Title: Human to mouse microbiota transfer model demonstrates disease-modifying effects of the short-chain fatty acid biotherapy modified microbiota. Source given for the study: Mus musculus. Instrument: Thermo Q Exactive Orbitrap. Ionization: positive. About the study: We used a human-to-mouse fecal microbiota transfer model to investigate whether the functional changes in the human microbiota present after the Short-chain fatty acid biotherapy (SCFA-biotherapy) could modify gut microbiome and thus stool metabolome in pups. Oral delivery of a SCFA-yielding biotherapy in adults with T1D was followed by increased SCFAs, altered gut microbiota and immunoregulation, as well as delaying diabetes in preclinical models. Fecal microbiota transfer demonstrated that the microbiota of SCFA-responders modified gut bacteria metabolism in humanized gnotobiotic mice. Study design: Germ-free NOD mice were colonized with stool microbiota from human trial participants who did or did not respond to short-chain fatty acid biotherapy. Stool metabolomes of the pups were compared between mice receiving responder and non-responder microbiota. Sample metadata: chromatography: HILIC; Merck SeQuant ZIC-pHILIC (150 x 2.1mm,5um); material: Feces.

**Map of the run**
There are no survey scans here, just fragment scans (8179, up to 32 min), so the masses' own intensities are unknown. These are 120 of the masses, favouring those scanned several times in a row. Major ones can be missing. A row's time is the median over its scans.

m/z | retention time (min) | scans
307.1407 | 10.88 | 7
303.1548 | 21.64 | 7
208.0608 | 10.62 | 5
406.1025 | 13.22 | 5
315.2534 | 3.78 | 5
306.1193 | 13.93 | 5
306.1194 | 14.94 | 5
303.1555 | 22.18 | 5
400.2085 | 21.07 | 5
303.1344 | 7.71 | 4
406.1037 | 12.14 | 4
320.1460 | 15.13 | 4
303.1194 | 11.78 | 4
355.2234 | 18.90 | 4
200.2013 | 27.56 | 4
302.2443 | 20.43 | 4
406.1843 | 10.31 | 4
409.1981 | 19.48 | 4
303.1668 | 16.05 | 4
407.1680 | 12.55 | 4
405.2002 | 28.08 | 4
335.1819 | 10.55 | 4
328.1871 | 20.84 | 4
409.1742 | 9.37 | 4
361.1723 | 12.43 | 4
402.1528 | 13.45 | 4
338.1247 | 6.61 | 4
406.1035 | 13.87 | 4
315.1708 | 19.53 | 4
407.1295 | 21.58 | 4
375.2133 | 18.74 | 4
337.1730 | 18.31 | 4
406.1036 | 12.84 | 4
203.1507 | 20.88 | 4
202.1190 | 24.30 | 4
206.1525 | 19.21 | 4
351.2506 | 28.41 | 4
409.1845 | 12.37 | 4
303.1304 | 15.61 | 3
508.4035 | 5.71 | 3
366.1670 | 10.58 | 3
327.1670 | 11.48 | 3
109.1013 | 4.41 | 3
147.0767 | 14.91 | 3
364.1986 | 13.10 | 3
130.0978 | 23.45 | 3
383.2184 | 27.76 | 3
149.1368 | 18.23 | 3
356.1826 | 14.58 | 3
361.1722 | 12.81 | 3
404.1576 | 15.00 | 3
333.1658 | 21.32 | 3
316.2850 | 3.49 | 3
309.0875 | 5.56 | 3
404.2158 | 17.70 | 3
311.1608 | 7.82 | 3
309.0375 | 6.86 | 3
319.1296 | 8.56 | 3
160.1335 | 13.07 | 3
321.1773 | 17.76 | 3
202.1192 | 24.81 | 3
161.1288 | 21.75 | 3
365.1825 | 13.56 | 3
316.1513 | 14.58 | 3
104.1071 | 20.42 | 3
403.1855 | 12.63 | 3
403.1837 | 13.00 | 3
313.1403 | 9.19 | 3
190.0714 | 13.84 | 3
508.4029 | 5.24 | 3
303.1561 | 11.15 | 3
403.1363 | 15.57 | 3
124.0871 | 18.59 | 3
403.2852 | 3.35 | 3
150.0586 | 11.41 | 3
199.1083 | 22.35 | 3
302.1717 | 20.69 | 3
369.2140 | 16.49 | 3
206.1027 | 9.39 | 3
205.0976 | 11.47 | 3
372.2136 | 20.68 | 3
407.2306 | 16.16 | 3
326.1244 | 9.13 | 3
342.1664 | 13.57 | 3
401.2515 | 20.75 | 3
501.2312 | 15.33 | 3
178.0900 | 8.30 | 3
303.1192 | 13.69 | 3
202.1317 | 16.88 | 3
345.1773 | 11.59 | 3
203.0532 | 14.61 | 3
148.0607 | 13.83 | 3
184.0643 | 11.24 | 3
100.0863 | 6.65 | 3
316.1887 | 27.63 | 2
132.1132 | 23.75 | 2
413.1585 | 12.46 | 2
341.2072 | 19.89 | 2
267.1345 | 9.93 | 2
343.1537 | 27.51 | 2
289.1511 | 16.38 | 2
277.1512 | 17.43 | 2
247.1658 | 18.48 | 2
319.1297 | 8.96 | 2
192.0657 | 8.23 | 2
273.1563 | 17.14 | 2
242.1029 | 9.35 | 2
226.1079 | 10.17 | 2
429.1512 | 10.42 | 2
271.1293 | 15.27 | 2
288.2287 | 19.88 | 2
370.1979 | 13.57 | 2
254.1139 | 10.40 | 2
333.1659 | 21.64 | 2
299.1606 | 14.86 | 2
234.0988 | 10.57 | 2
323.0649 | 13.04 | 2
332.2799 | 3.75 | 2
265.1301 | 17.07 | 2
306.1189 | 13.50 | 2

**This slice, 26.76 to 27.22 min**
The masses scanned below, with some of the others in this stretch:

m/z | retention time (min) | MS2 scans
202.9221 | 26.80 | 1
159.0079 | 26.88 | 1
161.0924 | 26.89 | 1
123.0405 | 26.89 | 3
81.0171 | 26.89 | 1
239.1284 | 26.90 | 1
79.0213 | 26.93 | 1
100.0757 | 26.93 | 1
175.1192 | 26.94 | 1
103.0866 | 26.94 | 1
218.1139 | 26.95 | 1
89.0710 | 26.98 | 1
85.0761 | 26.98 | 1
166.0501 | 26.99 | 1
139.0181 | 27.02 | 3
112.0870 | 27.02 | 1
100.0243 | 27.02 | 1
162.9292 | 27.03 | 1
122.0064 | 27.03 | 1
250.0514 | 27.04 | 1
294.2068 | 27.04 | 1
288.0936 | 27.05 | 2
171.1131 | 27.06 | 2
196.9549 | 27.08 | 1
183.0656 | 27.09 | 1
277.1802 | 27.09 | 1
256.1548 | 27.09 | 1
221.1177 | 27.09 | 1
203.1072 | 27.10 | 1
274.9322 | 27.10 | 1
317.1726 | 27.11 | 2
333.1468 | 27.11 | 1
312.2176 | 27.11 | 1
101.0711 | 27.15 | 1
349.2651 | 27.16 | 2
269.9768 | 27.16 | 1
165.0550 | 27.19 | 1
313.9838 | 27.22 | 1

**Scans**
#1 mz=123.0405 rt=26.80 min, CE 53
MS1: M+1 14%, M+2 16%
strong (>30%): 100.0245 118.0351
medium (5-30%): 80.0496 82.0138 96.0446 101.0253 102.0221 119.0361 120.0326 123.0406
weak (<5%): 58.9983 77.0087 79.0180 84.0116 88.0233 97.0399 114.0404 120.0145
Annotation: Likely magnesium adduct ion: MgC4H7N2O+.

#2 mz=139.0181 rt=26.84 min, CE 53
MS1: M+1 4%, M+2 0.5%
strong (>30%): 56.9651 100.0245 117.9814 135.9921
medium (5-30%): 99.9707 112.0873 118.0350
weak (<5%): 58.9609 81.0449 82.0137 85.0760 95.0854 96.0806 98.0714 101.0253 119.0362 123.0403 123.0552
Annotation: Likely calcium adduct ion: CaC4H7N2O+. This scan alone may not settle the call.

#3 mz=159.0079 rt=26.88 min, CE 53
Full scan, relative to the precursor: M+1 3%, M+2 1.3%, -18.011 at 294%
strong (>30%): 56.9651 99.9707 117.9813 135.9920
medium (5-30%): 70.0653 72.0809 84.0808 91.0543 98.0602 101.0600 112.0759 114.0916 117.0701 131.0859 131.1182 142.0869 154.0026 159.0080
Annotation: Not annotated.

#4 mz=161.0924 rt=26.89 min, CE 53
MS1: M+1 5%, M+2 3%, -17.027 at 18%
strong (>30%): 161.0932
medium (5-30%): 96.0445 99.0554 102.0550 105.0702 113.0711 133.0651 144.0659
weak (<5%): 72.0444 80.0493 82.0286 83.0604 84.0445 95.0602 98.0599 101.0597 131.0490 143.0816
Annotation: Neutral losses: NH3 to 144.0659, H2O to 143.0816. Likely formula C6H12N2O3 ([M+H]+, ion C6H13N2O3+).
Possible structures (probability): 2,4-diamino-6,8-dioxabicyclo[3.2.1]octan-3-ol, NC1C2COC(O2)C(N)C1O as [M+H]+, p=0.21; 2,4-diamino-6-(hydroxymethyl)oxane-3,5-diol, NC1OC(CO)C(O)C(N)C1O as [M+H-H2O]+, p=0.06; none of these, p=0.73

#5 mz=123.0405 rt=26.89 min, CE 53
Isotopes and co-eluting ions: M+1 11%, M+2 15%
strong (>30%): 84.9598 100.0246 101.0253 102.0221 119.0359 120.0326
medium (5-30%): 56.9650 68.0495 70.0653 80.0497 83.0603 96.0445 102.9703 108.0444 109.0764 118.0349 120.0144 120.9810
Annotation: Likely magnesium adduct ion: MgC4H7N2O+. This scan alone may not settle the call.

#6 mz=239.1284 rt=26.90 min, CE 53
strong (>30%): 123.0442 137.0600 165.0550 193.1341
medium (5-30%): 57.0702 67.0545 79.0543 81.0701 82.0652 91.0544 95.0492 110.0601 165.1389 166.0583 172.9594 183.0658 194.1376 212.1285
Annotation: Likely formula C13H18O4 ([M+H]+, ion C13H19O4+).

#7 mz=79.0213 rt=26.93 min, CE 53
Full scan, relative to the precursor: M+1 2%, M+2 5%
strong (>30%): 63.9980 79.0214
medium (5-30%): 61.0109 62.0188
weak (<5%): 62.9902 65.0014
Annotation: Neutral losses: H2O to 61.0109. Dimethyl sulfoxide, C[S+](C)[O-]; C2H6OS, [M+H]+. No standard was run.
Possible structures for C2H6OS [M+H]+ (probability): Dimethyl sulfoxide, C[S+](C)[O-], p=0.90; none of these, p=0.10

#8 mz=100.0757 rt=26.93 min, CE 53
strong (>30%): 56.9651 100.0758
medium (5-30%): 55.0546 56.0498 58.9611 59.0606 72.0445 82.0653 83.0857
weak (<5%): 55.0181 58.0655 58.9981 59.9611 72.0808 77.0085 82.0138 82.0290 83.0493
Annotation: Ion formula C5H10NO+; adduct and structure open. The spectrum may be mixed.

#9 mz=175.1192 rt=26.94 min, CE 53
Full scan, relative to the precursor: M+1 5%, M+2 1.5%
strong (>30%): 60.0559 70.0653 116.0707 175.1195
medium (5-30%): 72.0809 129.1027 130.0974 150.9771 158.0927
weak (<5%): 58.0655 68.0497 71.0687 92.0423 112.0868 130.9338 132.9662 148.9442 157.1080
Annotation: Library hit: Arginine; C6H14N4O2; [M+H]+; N=C(N)NCCCC(N)C(=O)O.

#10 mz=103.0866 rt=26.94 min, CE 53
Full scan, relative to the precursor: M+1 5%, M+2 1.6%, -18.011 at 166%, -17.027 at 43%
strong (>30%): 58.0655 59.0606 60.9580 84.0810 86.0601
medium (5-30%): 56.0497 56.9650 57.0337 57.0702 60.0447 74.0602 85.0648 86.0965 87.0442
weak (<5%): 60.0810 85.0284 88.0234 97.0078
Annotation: Neutral losses: NH3 to 86.0601, CH3NO to 58.0655. Ion formula probably C4H11N2O+.

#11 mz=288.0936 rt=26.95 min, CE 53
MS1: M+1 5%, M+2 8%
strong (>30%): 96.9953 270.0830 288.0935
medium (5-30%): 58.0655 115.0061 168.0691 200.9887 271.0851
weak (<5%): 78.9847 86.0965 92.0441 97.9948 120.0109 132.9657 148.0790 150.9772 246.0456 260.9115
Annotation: Neutral losses: H2O to 270.0830. Ion formula probably C9H22NO5S2+.

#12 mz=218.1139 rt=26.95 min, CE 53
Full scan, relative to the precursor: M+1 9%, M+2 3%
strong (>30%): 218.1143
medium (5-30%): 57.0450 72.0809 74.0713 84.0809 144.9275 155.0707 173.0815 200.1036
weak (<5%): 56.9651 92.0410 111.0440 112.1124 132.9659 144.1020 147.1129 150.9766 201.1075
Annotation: Neutral losses: H2O to 200.1036. Ion formula probably C8H16N3O4+.

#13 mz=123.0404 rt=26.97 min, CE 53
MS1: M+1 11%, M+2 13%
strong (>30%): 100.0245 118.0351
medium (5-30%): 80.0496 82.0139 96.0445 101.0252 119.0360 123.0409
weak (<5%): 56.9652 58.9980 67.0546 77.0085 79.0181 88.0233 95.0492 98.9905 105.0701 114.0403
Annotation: Likely magnesium adduct ion: MgC4H7N2O+.

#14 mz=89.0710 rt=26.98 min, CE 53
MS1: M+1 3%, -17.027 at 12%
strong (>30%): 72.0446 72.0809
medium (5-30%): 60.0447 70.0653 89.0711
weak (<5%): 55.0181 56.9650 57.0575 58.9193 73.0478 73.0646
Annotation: Likely formula C3H8N2O ([M+H]+, ion C3H9N2O+).
Possible structures for C3H8N2O [M+H]+ (probability): beta-alaninamide, NCCC(N)=O, p=0.20; none of these, p=0.80

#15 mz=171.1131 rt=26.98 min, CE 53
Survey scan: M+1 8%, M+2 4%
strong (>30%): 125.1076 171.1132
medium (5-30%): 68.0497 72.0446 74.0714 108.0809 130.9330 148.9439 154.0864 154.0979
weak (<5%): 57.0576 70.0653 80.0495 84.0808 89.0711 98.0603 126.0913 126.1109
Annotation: Ion formula C8H15N2O2+; adduct and structure open. Class: Carboxylic acids and derivatives.

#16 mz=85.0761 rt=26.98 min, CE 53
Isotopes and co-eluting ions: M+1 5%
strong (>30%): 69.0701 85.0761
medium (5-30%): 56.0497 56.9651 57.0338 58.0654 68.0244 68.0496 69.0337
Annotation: Neutral losses: NH3 to 68.0496, HCN to 58.0654. Likely formula C4H8N2 ([M+H]+, ion C4H9N2+).

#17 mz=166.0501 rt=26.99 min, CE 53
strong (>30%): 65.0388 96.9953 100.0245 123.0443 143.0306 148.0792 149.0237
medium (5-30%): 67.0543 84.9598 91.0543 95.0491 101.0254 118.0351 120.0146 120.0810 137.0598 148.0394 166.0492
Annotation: Neutral losses: NH3 to 149.0237, HNCO to 123.0443. Likely formula C8H7NO3 ([M+H]+, ion C8H8NO3+). The spectrum may be mixed.

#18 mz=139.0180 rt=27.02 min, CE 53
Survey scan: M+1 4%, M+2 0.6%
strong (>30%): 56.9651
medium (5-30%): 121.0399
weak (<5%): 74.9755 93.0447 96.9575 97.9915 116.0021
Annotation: Likely calcium adduct ion: CaC4H7N2O+.

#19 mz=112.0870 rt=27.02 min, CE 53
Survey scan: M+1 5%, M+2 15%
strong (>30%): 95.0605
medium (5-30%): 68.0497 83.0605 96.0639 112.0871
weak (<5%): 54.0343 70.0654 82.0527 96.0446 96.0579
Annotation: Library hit: Histamine; C5H9N3; [M+H]+; NCCc1c[nH]cn1.

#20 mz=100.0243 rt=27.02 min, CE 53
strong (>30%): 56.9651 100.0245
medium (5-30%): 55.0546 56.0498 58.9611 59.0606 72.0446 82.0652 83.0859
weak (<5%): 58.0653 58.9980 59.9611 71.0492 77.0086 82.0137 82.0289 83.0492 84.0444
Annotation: Not annotated. The spectrum may be mixed.

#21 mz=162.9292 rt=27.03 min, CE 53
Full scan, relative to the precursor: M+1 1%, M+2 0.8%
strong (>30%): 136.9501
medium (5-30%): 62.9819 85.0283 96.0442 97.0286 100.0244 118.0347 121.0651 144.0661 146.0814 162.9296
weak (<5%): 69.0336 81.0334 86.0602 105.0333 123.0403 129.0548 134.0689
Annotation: No confident match or formula.

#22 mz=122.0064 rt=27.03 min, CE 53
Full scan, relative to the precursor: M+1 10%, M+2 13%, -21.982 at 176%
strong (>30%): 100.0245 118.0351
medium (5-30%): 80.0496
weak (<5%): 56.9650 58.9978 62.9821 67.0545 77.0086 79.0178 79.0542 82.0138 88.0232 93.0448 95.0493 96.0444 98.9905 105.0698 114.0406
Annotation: Likely magnesium adduct ion: MgC2H5NO2Na+.

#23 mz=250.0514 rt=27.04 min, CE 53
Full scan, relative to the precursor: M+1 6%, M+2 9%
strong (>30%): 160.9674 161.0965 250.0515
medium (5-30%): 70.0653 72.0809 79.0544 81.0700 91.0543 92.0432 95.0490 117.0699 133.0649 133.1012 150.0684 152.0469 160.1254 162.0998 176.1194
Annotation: Small ions: 117.0699 C9H9+, 95.0490 C6H7O+, 91.0543 C7H7+, 81.0700 C6H9+, 72.0809 C4H10N+.

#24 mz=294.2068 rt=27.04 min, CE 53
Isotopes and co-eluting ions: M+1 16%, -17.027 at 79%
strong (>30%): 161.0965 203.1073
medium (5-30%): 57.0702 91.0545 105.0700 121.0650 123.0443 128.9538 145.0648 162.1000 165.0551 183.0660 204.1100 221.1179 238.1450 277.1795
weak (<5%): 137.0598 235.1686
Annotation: Ion formula C17H28NO3+; adduct and structure open.

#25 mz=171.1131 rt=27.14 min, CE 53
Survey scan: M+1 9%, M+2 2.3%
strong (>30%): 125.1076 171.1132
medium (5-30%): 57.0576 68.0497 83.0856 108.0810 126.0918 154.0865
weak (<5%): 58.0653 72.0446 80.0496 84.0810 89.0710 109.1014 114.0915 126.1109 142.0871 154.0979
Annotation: Likely formula C8H14N2O2 ([M+H]+, ion C8H15N2O2+).

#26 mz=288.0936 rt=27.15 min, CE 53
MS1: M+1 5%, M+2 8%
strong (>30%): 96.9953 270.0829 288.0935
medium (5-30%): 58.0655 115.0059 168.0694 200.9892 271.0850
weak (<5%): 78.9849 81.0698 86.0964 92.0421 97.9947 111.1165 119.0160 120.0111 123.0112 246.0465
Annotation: Neutral losses: H2O to 270.0829. Ion formula probably C9H22NO5S2+.

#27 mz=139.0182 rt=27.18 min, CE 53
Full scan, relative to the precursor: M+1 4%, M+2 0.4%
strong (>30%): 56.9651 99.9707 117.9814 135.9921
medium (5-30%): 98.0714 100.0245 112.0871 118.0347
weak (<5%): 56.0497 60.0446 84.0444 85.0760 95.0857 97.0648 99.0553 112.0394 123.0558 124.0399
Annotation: Likely calcium adduct ion: CaC4H7N2O+. This scan alone may not settle the call.

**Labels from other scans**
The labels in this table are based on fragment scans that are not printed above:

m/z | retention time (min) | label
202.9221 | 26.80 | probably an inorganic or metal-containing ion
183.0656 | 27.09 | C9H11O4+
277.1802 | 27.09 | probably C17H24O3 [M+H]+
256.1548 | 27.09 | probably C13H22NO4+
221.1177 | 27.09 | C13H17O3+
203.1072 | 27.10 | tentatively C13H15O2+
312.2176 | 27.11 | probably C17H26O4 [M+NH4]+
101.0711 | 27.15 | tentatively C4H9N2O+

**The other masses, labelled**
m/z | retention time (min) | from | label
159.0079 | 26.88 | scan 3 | no label
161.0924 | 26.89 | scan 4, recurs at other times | probably C6H12N2O3 [M+H]+ (perhaps background, or a peak's tail)
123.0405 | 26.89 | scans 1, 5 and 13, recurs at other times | probably a magnesium adduct ion (perhaps background, or a peak's tail)
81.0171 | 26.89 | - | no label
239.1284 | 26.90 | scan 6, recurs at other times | probably C13H18O4 [M+H]+ (perhaps background, or a peak's tail)
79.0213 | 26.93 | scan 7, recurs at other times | Dimethyl sulfoxide, C2H6OS [M+H]+, usually a lab contaminant (perhaps background, or a peak's tail)
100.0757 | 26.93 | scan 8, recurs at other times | probably C5H10NO+ (the spectrum may be mixed) (perhaps background, or a peak's tail)
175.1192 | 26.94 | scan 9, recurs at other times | putatively Arginine, C6H14N4O2 [M+H]+ (perhaps background, or a peak's tail)
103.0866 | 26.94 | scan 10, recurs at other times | tentatively C4H11N2O+ (perhaps background, or a peak's tail)
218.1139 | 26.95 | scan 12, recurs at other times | tentatively C8H16N3O4+ (perhaps background, or a peak's tail)
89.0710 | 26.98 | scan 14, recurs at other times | probably C3H8N2O [M+H]+ (perhaps background, or a peak's tail)
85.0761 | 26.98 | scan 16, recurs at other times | probably C4H8N2 [M+H]+ (perhaps background, or a peak's tail)
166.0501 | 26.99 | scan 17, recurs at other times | probably C8H7NO3 [M+H]+ (the spectrum may be mixed) (perhaps background, or a peak's tail)
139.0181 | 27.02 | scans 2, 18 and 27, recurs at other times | probably a calcium adduct ion (perhaps background, or a peak's tail)
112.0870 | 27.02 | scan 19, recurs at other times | putatively Histamine, C5H9N3 [M+H]+ (perhaps background, or a peak's tail)
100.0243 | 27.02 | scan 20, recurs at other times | no label (perhaps background, or a peak's tail)
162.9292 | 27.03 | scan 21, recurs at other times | no label (perhaps background, or a peak's tail)
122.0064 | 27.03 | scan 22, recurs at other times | probably a magnesium adduct ion (perhaps background, or a peak's tail)
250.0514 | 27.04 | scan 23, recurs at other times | no label (perhaps background, or a peak's tail)
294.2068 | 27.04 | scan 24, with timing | probably [M+NH4]+ of the molecule that gives 277.1802 (C17H24O3)
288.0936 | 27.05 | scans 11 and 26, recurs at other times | tentatively C9H22NO5S2+ (perhaps background, or a peak's tail)
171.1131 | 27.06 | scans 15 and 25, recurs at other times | probably C8H14N2O2 [M+H]+ (perhaps background, or a peak's tail)
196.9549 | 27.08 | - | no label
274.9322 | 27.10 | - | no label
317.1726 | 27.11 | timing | probably [M+Na]+ of the molecule that gives 312.2176 (C17H26O4)
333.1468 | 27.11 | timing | probably [M+K]+ of the molecule that gives 312.2176 (C17H26O4)
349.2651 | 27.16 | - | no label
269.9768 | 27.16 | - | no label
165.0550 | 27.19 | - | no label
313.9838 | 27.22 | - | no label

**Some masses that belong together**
- At 27.09 min, 2 masses probably come from one molecule, C17H24O3: 277.1802 [M+H]+ and 294.2068 [M+NH4]+.
- At 27.11 min, 3 masses probably come from one molecule, C17H26O4: 312.2176 [M+NH4]+, 317.1726 [M+Na]+ and 333.1468 [M+K]+.